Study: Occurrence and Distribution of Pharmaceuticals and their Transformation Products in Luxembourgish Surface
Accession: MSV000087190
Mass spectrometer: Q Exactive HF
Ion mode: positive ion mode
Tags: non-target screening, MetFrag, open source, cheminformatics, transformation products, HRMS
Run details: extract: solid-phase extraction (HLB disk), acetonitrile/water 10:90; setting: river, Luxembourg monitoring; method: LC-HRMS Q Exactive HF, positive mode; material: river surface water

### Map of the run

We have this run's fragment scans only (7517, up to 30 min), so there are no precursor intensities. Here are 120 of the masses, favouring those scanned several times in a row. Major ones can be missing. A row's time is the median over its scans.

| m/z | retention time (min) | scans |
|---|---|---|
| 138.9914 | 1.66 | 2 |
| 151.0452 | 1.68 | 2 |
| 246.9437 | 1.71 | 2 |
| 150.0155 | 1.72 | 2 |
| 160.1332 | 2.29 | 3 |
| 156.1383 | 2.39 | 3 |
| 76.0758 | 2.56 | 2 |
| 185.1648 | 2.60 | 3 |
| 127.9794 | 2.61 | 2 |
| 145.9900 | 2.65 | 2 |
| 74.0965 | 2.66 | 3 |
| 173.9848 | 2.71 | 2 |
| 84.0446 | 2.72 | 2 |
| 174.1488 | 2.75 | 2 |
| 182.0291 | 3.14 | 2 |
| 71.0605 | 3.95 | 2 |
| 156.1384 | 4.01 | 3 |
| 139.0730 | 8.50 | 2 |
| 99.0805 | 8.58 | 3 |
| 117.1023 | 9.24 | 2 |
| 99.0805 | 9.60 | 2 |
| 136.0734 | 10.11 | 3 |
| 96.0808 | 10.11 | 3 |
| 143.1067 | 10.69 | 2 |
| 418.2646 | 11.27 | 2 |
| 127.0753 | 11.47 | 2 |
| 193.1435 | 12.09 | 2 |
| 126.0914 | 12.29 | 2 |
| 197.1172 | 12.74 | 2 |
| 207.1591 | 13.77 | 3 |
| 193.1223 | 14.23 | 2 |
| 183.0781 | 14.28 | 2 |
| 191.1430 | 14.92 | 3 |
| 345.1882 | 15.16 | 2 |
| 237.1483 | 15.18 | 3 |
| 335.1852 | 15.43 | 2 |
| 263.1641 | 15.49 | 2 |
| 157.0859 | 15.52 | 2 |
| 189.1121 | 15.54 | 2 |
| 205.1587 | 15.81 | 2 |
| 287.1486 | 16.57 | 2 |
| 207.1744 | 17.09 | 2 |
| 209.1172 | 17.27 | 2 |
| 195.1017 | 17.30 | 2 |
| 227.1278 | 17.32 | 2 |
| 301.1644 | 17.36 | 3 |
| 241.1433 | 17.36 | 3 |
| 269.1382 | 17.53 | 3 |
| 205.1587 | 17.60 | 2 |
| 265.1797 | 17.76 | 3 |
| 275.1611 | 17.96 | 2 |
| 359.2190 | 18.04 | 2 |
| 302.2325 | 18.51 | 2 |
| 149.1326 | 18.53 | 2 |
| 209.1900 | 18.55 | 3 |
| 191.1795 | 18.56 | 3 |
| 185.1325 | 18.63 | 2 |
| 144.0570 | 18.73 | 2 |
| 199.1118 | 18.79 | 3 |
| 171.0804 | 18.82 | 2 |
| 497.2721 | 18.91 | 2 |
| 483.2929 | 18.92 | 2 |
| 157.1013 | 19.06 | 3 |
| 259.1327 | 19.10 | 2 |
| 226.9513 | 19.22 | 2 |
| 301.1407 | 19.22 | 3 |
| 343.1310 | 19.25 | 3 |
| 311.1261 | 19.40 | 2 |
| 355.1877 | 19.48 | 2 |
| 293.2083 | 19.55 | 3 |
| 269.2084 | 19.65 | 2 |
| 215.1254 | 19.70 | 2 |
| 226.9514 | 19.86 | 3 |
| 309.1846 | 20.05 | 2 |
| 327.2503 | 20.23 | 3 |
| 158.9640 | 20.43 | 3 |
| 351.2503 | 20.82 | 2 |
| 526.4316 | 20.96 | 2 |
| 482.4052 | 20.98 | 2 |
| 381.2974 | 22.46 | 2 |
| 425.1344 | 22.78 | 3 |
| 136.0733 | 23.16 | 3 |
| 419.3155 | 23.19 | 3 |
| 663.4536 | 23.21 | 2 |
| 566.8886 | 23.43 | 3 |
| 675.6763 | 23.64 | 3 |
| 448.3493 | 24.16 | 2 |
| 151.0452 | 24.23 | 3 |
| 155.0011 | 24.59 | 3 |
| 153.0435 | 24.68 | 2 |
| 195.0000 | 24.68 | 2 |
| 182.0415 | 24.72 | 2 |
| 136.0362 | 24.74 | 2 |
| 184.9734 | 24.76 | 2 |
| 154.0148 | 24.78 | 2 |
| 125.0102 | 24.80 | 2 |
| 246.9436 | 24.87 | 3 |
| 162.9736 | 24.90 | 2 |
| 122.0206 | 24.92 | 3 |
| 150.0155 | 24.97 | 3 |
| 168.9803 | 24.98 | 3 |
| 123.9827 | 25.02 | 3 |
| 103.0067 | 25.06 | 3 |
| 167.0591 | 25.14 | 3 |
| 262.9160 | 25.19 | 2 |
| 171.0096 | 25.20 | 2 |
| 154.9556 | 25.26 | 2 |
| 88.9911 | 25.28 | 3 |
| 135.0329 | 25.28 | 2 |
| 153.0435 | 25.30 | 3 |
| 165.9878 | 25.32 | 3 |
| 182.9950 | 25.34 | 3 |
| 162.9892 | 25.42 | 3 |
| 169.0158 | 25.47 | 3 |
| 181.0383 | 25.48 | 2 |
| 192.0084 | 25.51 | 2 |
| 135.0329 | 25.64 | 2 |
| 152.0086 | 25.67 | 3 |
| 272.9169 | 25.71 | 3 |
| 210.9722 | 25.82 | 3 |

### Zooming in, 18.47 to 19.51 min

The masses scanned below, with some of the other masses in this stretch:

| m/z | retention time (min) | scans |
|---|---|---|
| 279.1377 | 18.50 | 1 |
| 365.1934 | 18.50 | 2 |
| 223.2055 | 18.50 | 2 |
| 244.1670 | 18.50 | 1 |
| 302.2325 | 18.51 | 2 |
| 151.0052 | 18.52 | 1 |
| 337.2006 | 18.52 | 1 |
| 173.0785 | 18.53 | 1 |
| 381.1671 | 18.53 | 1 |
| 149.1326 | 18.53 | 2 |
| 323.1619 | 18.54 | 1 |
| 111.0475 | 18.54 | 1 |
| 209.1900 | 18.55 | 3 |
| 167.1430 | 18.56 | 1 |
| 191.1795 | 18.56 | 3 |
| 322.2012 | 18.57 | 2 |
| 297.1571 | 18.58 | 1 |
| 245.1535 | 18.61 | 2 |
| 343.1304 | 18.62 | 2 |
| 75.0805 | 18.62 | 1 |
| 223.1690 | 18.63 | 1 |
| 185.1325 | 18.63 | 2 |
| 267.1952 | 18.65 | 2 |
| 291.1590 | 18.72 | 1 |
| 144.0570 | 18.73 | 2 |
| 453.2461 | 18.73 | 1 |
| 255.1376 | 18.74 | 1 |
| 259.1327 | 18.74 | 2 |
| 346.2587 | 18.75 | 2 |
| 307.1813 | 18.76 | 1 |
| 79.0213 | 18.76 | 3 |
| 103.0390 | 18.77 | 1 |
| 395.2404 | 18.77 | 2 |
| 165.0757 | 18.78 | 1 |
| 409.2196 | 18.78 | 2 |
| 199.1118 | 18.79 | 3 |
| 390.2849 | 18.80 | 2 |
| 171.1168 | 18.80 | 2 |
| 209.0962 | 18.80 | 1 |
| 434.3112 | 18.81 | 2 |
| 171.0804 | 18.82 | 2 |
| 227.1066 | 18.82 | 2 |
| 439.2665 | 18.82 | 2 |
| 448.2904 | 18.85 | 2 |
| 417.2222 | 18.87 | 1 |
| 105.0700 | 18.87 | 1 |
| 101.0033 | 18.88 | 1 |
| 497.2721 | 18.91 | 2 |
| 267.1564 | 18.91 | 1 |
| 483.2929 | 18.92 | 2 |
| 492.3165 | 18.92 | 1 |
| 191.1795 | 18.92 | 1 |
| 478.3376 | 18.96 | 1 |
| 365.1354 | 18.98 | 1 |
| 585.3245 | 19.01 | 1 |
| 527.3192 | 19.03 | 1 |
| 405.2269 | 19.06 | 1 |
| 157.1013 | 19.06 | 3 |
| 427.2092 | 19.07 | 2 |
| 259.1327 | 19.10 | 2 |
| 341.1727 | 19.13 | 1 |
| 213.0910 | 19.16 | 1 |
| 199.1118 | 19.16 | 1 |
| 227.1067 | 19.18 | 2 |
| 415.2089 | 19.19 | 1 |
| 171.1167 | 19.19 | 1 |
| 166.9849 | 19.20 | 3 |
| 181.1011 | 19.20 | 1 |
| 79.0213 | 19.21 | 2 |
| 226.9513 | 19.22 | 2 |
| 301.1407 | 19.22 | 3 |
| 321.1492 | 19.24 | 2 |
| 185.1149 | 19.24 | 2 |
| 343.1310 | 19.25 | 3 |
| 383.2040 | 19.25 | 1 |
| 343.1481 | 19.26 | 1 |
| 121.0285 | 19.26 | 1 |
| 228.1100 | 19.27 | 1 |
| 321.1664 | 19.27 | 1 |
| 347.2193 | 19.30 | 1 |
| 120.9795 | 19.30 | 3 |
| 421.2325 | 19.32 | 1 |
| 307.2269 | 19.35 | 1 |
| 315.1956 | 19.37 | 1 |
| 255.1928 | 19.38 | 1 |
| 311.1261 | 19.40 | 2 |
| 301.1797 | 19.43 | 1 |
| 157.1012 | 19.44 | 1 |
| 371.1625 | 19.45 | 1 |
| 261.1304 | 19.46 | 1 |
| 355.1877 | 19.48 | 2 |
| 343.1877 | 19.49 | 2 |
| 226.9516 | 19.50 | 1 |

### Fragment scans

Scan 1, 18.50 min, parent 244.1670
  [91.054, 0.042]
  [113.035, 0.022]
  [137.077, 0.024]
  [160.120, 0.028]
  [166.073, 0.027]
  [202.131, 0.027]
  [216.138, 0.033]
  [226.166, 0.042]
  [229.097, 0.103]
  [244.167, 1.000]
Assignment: Fragments with one fitting formula: 113.035 C4H5N2O2+, 91.054 C7H7+. Possible markers: 91.054 (benzyl or tropylium). Formula: undetermined. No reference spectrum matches.

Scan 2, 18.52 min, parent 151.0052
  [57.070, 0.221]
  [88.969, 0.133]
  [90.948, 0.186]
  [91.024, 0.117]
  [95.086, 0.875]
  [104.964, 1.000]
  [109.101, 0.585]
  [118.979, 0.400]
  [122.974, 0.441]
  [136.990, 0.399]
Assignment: Reads as inorganic or metal-containing ion. Estimated probability 0.80.

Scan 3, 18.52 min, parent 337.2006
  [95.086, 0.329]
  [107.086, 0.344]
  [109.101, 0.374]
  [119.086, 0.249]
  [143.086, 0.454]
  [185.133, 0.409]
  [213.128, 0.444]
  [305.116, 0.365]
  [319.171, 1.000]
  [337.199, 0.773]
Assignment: Tentative composition C19H29O5+. The call may need more than this one scan. Estimated probability 0.53.
Peak assignments:
- m/z 95.086 C7H11+
- m/z 107.086 C8H11+
- m/z 109.101 C8H13+
- m/z 119.086 C9H11+
- m/z 143.086 C11H11+
- m/z 185.133 C14H17+
- m/z 337.199 C19H29O5+ (precursor)

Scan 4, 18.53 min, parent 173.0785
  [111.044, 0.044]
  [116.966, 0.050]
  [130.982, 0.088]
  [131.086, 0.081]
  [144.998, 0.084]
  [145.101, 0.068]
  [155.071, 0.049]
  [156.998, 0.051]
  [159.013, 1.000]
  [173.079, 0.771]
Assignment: Tentative composition C6H14NaO4+. Another ion of the same compound would help confirm this.

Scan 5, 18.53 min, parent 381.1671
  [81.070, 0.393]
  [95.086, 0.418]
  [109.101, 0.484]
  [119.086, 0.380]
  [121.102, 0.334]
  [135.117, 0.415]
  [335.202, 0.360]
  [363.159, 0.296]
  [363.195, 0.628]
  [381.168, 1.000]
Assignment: Tentative composition C21H26NaO5+. Estimated probability 0.61.
Peak assignments:
- m/z 81.070 C6H9+
- m/z 95.086 C7H11+
- m/z 109.101 C8H13+
- m/z 119.086 C9H11+
- m/z 121.102 C9H13+
- m/z 135.117 C10H15+
- m/z 381.168 C21H26NaO5+ (precursor)

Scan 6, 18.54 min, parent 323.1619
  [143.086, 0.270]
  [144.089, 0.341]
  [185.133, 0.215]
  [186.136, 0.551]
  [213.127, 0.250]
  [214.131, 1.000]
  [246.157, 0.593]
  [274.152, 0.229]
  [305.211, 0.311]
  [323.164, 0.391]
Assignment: Tentative composition C19H24NaO3+. Another ion of the same compound would help confirm this.

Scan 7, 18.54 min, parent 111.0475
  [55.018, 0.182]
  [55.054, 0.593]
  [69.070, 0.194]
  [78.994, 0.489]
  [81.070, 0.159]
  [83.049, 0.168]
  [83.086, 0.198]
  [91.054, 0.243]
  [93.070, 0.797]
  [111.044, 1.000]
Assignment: Formula: undetermined. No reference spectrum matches.

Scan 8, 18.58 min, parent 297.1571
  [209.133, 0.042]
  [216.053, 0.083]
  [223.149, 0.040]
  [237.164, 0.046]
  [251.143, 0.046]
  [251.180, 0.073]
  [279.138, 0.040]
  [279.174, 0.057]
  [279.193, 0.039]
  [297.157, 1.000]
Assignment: Tentative composition C16H22N2NaO2+. Another ion of the same compound would help confirm this.

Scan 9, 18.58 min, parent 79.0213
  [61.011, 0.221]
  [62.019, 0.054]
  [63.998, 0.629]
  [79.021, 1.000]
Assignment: C2H6OS, seen as [M+H]+; assigned to Dimethyl sulfoxide, C[S+](C)[O-]. Estimated probability 0.90.
Peak assignments:
- m/z 61.011 C2H5S+ (H2O lost)
- m/z 79.021 C2H7OS+ (precursor)
Candidates for C2H6OS [M+H]+, with the chance of each:
- Dimethyl sulfoxide, C[S+](C)[O-] (90%)
- other (10%)

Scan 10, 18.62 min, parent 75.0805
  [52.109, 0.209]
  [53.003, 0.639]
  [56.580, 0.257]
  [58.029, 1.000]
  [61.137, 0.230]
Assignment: Likely formula C4H10O ([M+H]+, ion C4H11O+).

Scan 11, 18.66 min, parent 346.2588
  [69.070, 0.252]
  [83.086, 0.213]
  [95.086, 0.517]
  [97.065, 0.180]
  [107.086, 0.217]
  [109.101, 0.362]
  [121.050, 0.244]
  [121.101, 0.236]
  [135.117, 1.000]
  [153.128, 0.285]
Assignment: Likely formula C18H32O5 ([M+NH4]+, ion C18H36NO5+). Estimated probability 0.73.
Peak assignments:
- m/z 69.070 C5H9+
- m/z 83.086 C6H11+
- m/z 95.086 C7H11+
- m/z 97.065 C6H9O+
- m/z 107.086 C8H11+
- m/z 109.101 C8H13+
- m/z 121.050 C4H9O4+
- m/z 121.101 C9H13+
- m/z 135.117 C10H15+
- m/z 153.128 C10H17O+

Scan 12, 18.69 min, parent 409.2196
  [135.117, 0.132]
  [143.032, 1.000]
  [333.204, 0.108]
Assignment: Likely formula C20H34O7 ([M+Na]+, ion C20H34NaO7+). Estimated probability 0.82.
Peak assignments:
- m/z 135.117 C10H15+
- m/z 143.032 C4H8NaO4+
- m/z 333.204 C18H30NaO4+ (C2H4O3 lost)

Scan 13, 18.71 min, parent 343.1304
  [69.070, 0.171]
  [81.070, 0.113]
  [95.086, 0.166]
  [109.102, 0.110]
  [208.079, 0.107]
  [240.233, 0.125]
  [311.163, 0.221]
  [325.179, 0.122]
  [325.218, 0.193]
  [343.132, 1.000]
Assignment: Likely formula C18H24O4 ([M+K]+, ion C18H24KO4+). Another ion of the same compound would help confirm this. Estimated probability 0.80.
Peak assignments:
- m/z 69.070 C5H9+
- m/z 81.070 C6H9+
- m/z 95.086 C7H11+
- m/z 109.102 C8H13+
- m/z 343.132 C18H24KO4+ (precursor)

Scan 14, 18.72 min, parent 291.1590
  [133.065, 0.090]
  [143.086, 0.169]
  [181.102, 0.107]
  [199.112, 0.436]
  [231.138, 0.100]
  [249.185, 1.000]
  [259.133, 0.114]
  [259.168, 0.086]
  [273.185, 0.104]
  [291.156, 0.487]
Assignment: Tentative composition C17H23O4+. A better scan would help confirm this.

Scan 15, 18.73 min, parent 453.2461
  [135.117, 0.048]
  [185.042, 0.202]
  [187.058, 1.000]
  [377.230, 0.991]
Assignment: Likely formula C22H38O8 ([M+Na]+, ion C22H38NaO8+). Another ion of the same compound would help confirm this. Estimated probability 0.85.
Peak assignments:
- m/z 135.117 C10H15+
- m/z 185.042 C6H10NaO5+
- m/z 187.058 C6H12NaO5+
- m/z 377.230 C20H34NaO5+ (C2H4O3 lost)

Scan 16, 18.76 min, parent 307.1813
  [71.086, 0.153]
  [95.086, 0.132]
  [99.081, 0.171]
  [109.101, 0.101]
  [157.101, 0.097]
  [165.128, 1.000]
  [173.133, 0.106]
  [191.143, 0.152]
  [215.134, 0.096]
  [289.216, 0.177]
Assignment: Fragments with one fitting formula: 173.133 C13H17+, 165.128 C11H17O+, 157.101 C12H13+, 109.101 C8H13+, 99.081 C6H11O+, 95.086 C7H11+, 71.086 C5H11+. Tentative formulas, best first: C20H23N2O+, score 0.09. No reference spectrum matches.

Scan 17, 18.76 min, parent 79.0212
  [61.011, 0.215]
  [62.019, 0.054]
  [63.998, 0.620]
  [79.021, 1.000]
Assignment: C2H6OS, seen as [M+H]+; assigned to Dimethyl sulfoxide, C[S+](C)[O-]. Estimated probability 0.90.
Peak assignments:
- m/z 61.011 C2H5S+ (H2O lost)
- m/z 79.021 C2H7OS+ (precursor)
Candidates for C2H6OS [M+H]+, with the chance of each:
- Dimethyl sulfoxide, C[S+](C)[O-] (90%)
- other (10%)

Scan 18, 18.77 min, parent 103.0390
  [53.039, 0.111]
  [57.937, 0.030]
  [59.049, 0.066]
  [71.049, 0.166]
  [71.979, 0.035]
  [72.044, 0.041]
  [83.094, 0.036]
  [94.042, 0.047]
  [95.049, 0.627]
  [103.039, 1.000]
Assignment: Likely formula C4H6O3 ([M+H]+, ion C4H7O3+).

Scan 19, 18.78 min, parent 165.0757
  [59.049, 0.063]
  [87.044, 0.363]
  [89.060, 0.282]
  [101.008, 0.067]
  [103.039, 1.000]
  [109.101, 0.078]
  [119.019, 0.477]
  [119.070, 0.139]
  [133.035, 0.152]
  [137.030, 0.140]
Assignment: Mass differences fit CH2O2 to 119.070. Fragments with one fitting formula: 119.070 C5H11O3+, 103.039 C4H7O3+, 89.060 C4H9O2+, 87.044 C4H7O2+, 59.049 C3H7O+. Possible markers: 89.060 (polyethylene glycol unit). Formula: undetermined. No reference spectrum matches.

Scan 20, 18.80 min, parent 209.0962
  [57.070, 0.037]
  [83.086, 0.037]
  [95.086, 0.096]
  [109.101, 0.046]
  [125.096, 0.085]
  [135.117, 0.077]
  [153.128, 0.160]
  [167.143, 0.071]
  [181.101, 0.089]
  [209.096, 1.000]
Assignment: Tentative composition C15H13O+.

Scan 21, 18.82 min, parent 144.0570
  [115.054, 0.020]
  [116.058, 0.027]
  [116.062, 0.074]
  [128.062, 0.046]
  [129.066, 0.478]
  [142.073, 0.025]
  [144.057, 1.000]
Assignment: Mass differences fit CO to 116.062. Formula: undetermined. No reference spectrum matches.

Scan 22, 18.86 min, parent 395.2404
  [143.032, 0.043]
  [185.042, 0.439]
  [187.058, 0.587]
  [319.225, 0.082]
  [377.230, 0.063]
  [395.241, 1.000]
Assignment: Tentative composition C20H36NaO6+. Estimated probability 0.66.
Peak assignments:
- m/z 143.032 C4H8NaO4+
- m/z 185.042 C6H10NaO5+
- m/z 187.058 C6H12NaO5+
- m/z 319.225 C18H32NaO3+ (C2H4O3 lost)
- m/z 377.230 C20H34NaO5+ (H2O lost)
- m/z 395.241 C20H36NaO6+ (precursor)

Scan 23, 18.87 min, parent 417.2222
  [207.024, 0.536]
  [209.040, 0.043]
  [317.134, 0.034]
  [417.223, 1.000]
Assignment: Tentative formulas, best first: C21H38O4PS+, score 0.30. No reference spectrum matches.

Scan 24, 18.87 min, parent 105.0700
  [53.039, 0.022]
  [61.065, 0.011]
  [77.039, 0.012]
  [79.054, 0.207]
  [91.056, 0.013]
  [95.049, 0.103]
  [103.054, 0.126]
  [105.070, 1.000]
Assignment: Ion formula C8H9+; adduct and structure open.

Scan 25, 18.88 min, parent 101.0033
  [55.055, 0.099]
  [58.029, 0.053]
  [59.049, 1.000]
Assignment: Ion formula C2H6NaOS+; adduct and structure open. Another ion of the same compound would help confirm this.

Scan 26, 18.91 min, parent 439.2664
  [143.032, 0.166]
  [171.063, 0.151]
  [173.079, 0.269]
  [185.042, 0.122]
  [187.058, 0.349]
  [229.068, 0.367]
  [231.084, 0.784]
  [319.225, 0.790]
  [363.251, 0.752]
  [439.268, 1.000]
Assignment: Likely formula C22H40O7 ([M+Na]+, ion C22H40NaO7+). Estimated probability 0.81.
Peak assignments:
- m/z 143.032 C4H8NaO4+
- m/z 171.063 C6H12NaO4+
- m/z 173.079 C6H14NaO4+
- m/z 185.042 C6H10NaO5+
- m/z 187.058 C6H12NaO5+
- m/z 229.068 C8H14NaO6+
- m/z 231.084 C8H16NaO6+
- m/z 319.225 C18H32NaO3+
- m/z 363.251 C20H36NaO4+ (C2H4O3 lost)
- m/z 439.268 C22H40NaO7+ (precursor)

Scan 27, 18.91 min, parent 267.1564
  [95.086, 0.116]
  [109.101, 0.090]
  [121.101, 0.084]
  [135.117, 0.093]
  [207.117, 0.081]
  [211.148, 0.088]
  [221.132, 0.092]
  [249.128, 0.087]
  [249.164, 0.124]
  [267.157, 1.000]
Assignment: Tentative composition C13H24NaO4+. Another ion of the same compound would help confirm this.

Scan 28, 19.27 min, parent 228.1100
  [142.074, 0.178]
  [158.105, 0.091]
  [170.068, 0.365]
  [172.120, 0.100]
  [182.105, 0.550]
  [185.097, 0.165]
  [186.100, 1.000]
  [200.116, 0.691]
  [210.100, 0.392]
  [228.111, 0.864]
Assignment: Ion formula C15H15O2+; adduct and structure open. What was isolated is the M+1 isotope of that ion.

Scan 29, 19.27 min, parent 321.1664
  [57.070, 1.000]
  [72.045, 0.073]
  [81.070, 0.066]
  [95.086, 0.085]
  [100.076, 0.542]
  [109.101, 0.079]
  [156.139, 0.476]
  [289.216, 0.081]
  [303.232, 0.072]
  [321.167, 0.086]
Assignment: Likely formula C14H28N2O2S2 ([M+H]+, ion C14H29N2O2S2+). Another ion of the same compound would help confirm this. Estimated probability 0.75.
Peak assignments:
- m/z 57.070 C4H9+
- m/z 72.045 C3H6NO+
- m/z 81.070 C6H9+
- m/z 95.086 C7H11+
- m/z 100.076 C5H10NO+
- m/z 109.101 C8H13+
- m/z 156.139 C9H18NO+
- m/z 321.167 C14H29N2O2S2+ (precursor)

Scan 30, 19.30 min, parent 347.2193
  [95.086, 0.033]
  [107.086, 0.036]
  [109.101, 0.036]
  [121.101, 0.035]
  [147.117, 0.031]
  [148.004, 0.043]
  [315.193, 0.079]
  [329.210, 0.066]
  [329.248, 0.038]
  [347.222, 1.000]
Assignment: Tentative composition C19H32NaO4+. Estimated probability 0.60.
Peak assignments:
- m/z 95.086 C7H11+
- m/z 107.086 C8H11+
- m/z 109.101 C8H13+
- m/z 121.101 C9H13+
- m/z 147.117 C11H15+
- m/z 315.193 C18H28NaO3+ (CH4O lost)
- m/z 329.210 C19H30NaO3+ (H2O lost)
- m/z 347.222 C19H32NaO4+ (precursor)

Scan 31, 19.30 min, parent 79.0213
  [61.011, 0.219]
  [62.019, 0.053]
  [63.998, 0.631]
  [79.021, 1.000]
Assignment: C2H6OS, seen as [M+H]+; assigned to Dimethyl sulfoxide, C[S+](C)[O-]. Estimated probability 0.90.
Peak assignments:
- m/z 61.011 C2H5S+ (H2O lost)
- m/z 79.021 C2H7OS+ (precursor)
Candidates for C2H6OS [M+H]+, with the chance of each:
- Dimethyl sulfoxide, C[S+](C)[O-] (90%)
- other (10%)

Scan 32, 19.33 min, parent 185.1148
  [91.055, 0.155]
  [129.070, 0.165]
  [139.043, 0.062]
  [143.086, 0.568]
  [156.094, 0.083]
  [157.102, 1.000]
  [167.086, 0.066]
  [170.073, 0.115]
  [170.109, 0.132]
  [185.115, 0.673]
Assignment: Formula: undetermined. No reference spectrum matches.

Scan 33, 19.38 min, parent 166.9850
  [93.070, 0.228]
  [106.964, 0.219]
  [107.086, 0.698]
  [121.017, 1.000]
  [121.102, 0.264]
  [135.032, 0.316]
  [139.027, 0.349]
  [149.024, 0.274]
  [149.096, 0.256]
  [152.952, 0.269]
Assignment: Reads as inorganic or metal-containing ion. A better scan would help confirm this. Estimated probability 0.78.

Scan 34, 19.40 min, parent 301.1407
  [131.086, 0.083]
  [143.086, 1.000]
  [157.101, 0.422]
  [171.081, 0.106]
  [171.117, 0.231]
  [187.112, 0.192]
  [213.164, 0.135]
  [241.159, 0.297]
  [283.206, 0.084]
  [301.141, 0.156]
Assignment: Tentative composition C16H22NaO4+. A better scan would help confirm this. Estimated probability 0.81.
Peak assignments:
- m/z 131.086 C10H11+
- m/z 143.086 C11H11+
- m/z 157.101 C12H13+
- m/z 171.081 C12H11O+
- m/z 171.117 C13H15+
- m/z 187.112 C13H15O+
- m/z 301.141 C16H22NaO4+ (precursor)

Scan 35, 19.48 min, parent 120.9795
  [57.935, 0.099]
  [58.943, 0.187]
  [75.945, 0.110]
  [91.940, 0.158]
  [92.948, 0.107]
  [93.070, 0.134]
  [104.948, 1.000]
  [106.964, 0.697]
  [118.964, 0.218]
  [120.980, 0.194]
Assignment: Reads as inorganic or metal-containing ion. Estimated probability 0.80.

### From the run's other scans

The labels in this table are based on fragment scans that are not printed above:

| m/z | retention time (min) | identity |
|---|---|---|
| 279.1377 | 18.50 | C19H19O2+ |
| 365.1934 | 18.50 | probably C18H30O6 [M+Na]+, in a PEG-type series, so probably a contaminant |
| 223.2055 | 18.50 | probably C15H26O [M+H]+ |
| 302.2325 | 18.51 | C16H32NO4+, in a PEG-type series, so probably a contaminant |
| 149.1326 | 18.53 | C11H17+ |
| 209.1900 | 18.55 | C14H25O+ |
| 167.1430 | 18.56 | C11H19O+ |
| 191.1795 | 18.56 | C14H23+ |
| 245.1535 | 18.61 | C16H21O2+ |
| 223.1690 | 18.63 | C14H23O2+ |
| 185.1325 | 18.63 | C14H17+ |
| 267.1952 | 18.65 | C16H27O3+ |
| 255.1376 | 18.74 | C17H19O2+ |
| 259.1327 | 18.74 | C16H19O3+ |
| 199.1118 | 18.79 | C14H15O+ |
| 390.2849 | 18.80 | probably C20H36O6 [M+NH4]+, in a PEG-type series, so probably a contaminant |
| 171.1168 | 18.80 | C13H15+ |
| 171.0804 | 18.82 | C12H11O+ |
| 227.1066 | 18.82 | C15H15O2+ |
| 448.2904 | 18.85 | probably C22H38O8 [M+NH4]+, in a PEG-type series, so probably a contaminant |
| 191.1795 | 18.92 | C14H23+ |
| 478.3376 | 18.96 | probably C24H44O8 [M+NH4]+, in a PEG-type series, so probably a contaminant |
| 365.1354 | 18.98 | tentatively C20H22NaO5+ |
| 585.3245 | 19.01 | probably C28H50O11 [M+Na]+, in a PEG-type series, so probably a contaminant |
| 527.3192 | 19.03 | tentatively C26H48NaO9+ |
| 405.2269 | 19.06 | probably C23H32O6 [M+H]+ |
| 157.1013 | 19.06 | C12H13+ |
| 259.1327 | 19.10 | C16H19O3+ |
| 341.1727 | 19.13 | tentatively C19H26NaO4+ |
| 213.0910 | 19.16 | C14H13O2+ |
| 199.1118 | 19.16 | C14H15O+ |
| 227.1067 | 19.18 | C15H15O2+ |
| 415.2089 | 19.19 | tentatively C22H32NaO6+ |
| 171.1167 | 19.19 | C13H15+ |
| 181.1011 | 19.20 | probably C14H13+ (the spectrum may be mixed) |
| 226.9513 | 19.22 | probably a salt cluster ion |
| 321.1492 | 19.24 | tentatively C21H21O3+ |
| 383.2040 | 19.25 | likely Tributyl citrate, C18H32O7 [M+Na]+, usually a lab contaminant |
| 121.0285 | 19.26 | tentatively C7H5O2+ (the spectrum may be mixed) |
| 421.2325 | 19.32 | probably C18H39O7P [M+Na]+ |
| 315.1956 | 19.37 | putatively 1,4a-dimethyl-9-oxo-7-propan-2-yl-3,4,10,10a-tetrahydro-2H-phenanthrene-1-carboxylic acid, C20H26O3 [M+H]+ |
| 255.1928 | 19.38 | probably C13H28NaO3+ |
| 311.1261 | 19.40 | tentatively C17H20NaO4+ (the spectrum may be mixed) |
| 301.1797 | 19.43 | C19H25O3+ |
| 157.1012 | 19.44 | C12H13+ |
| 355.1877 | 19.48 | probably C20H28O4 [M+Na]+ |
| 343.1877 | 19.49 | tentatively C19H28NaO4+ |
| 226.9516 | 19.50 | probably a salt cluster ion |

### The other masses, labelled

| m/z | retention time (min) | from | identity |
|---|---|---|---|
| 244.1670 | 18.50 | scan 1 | unknown |
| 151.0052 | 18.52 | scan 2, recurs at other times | probably an inorganic or metal-containing ion (perhaps background, or a peak's tail) |
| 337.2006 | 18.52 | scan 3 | tentatively C19H29O5+ |
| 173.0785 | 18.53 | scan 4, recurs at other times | tentatively C6H14NaO4+ (perhaps background, or a peak's tail) |
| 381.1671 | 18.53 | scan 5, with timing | tentatively C21H26NaO5+, though it may just be [M+K]+ of the molecule that gives 365.1934 (C18H30O6) |
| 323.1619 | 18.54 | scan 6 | tentatively C19H24NaO3+ |
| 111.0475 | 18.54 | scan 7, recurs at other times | unknown (perhaps background, or a peak's tail) |
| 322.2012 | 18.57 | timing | probably [M+NH4]+ of the molecule that gives 343.1304 (C18H24O4) |
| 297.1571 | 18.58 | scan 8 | tentatively C16H22N2NaO2+ |
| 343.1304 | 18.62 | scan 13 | probably C18H24O4 [M+K]+ |
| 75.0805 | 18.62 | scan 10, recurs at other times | probably C4H10O [M+H]+ (perhaps background, or a peak's tail) |
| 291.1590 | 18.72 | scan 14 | tentatively C17H23O4+ |
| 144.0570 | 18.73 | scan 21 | unknown |
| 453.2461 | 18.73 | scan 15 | probably C22H38O8 [M+Na]+, in a PEG-type series, so probably a contaminant |
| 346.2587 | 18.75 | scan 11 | probably C18H32O5 [M+NH4]+, in a PEG-type series, so probably a contaminant |
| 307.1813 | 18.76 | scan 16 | unknown |
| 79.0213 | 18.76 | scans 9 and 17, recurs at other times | Dimethyl sulfoxide, C2H6OS [M+H]+, usually a lab contaminant (perhaps background, or a peak's tail) |
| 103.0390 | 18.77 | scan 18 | probably C4H6O3 [M+H]+ |
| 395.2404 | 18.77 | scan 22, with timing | probably [M+Na]+ of the molecule that gives 390.2849 (C20H36O6), in a PEG-type series, so probably a contaminant |
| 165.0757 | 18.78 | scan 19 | unknown |
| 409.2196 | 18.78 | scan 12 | probably C20H34O7 [M+Na]+, in a PEG-type series, so probably a contaminant |
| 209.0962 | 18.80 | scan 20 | tentatively C15H13O+ |
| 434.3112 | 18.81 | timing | probably [M+NH4]+ of the molecule that gives 439.2665 (C22H40O7) |
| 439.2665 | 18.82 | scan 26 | probably C22H40O7 [M+Na]+ |
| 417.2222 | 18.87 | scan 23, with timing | probably [M+2Na-H]+ of the molecule that gives 390.2849 (C20H36O6), in a PEG-type series, so probably a contaminant |
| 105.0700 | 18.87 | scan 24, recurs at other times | probably C8H9+ (perhaps background, or a peak's tail) |
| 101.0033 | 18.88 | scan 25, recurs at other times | probably C2H6NaOS+ (perhaps background, or a peak's tail) |
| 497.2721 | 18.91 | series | probably an ethoxylated polymer, one of a series with steps of C2H4O |
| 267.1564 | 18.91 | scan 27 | tentatively C13H24NaO4+ |
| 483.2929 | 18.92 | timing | probably [M+Na]+ of the molecule that gives 478.3376 (C24H44O8), in a PEG-type series, so probably a contaminant |
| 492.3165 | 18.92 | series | probably an ethoxylated polymer, one of a series with steps of C2H4O |
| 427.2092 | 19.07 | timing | probably [M+Na]+ of the molecule that gives 405.2269 (C23H32O6) |
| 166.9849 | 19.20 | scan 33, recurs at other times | probably an inorganic or metal-containing ion (perhaps background, or a peak's tail) |
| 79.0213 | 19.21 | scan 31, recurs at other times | Dimethyl sulfoxide, C2H6OS [M+H]+, usually a lab contaminant (perhaps background, or a peak's tail) |
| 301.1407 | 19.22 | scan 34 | tentatively C16H22NaO4+ |
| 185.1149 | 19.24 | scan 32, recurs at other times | unknown (perhaps background, or a peak's tail) |
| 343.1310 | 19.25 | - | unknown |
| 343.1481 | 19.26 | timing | probably [M+Na]+ of the molecule that gives 321.1664 (C14H28N2O2S2) |
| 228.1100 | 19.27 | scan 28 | perhaps an isotope peak of C15H15O2+ |
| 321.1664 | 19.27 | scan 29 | probably C14H28N2O2S2 [M+H]+ |
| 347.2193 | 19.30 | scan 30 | tentatively C19H32NaO4+ |
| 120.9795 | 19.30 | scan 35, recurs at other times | probably an inorganic or metal-containing ion (perhaps background, or a peak's tail) |
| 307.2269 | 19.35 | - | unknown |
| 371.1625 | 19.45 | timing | probably [M+K]+ of the molecule that gives 355.1877 (C20H28O4) |
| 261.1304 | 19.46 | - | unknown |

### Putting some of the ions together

- At 18.62 min, 2 masses probably come from one molecule, C18H24O4: 343.1304 [M+K]+ and 322.2012 [M+NH4]+.
- At 18.80 min, 3 masses probably come from one molecule, C20H36O6, in a PEG-type series, so probably a contaminant: 390.2849 [M+NH4]+, 395.2404 [M+Na]+ and 417.2222 [M+2Na-H]+.
- At 18.82 min, 2 masses probably come from one molecule, C22H40O7: 439.2665 [M+Na]+ and 434.3112 [M+NH4]+.
- At 18.96 min, 2 masses probably come from one molecule, C24H44O8, in a PEG-type series, so probably a contaminant: 478.3376 [M+NH4]+ and 483.2929 [M+Na]+.
- At 19.06 min, 2 masses probably come from one molecule, C23H32O6: 405.2269 [M+H]+ and 427.2092 [M+Na]+.
- At 19.27 min, 2 masses probably come from one molecule, C14H28N2O2S2: 321.1664 [M+H]+ and 343.1481 [M+Na]+.
- At 19.48 min, 2 masses probably come from one molecule, C20H28O4: 355.1877 [M+Na]+ and 371.1625 [M+K]+.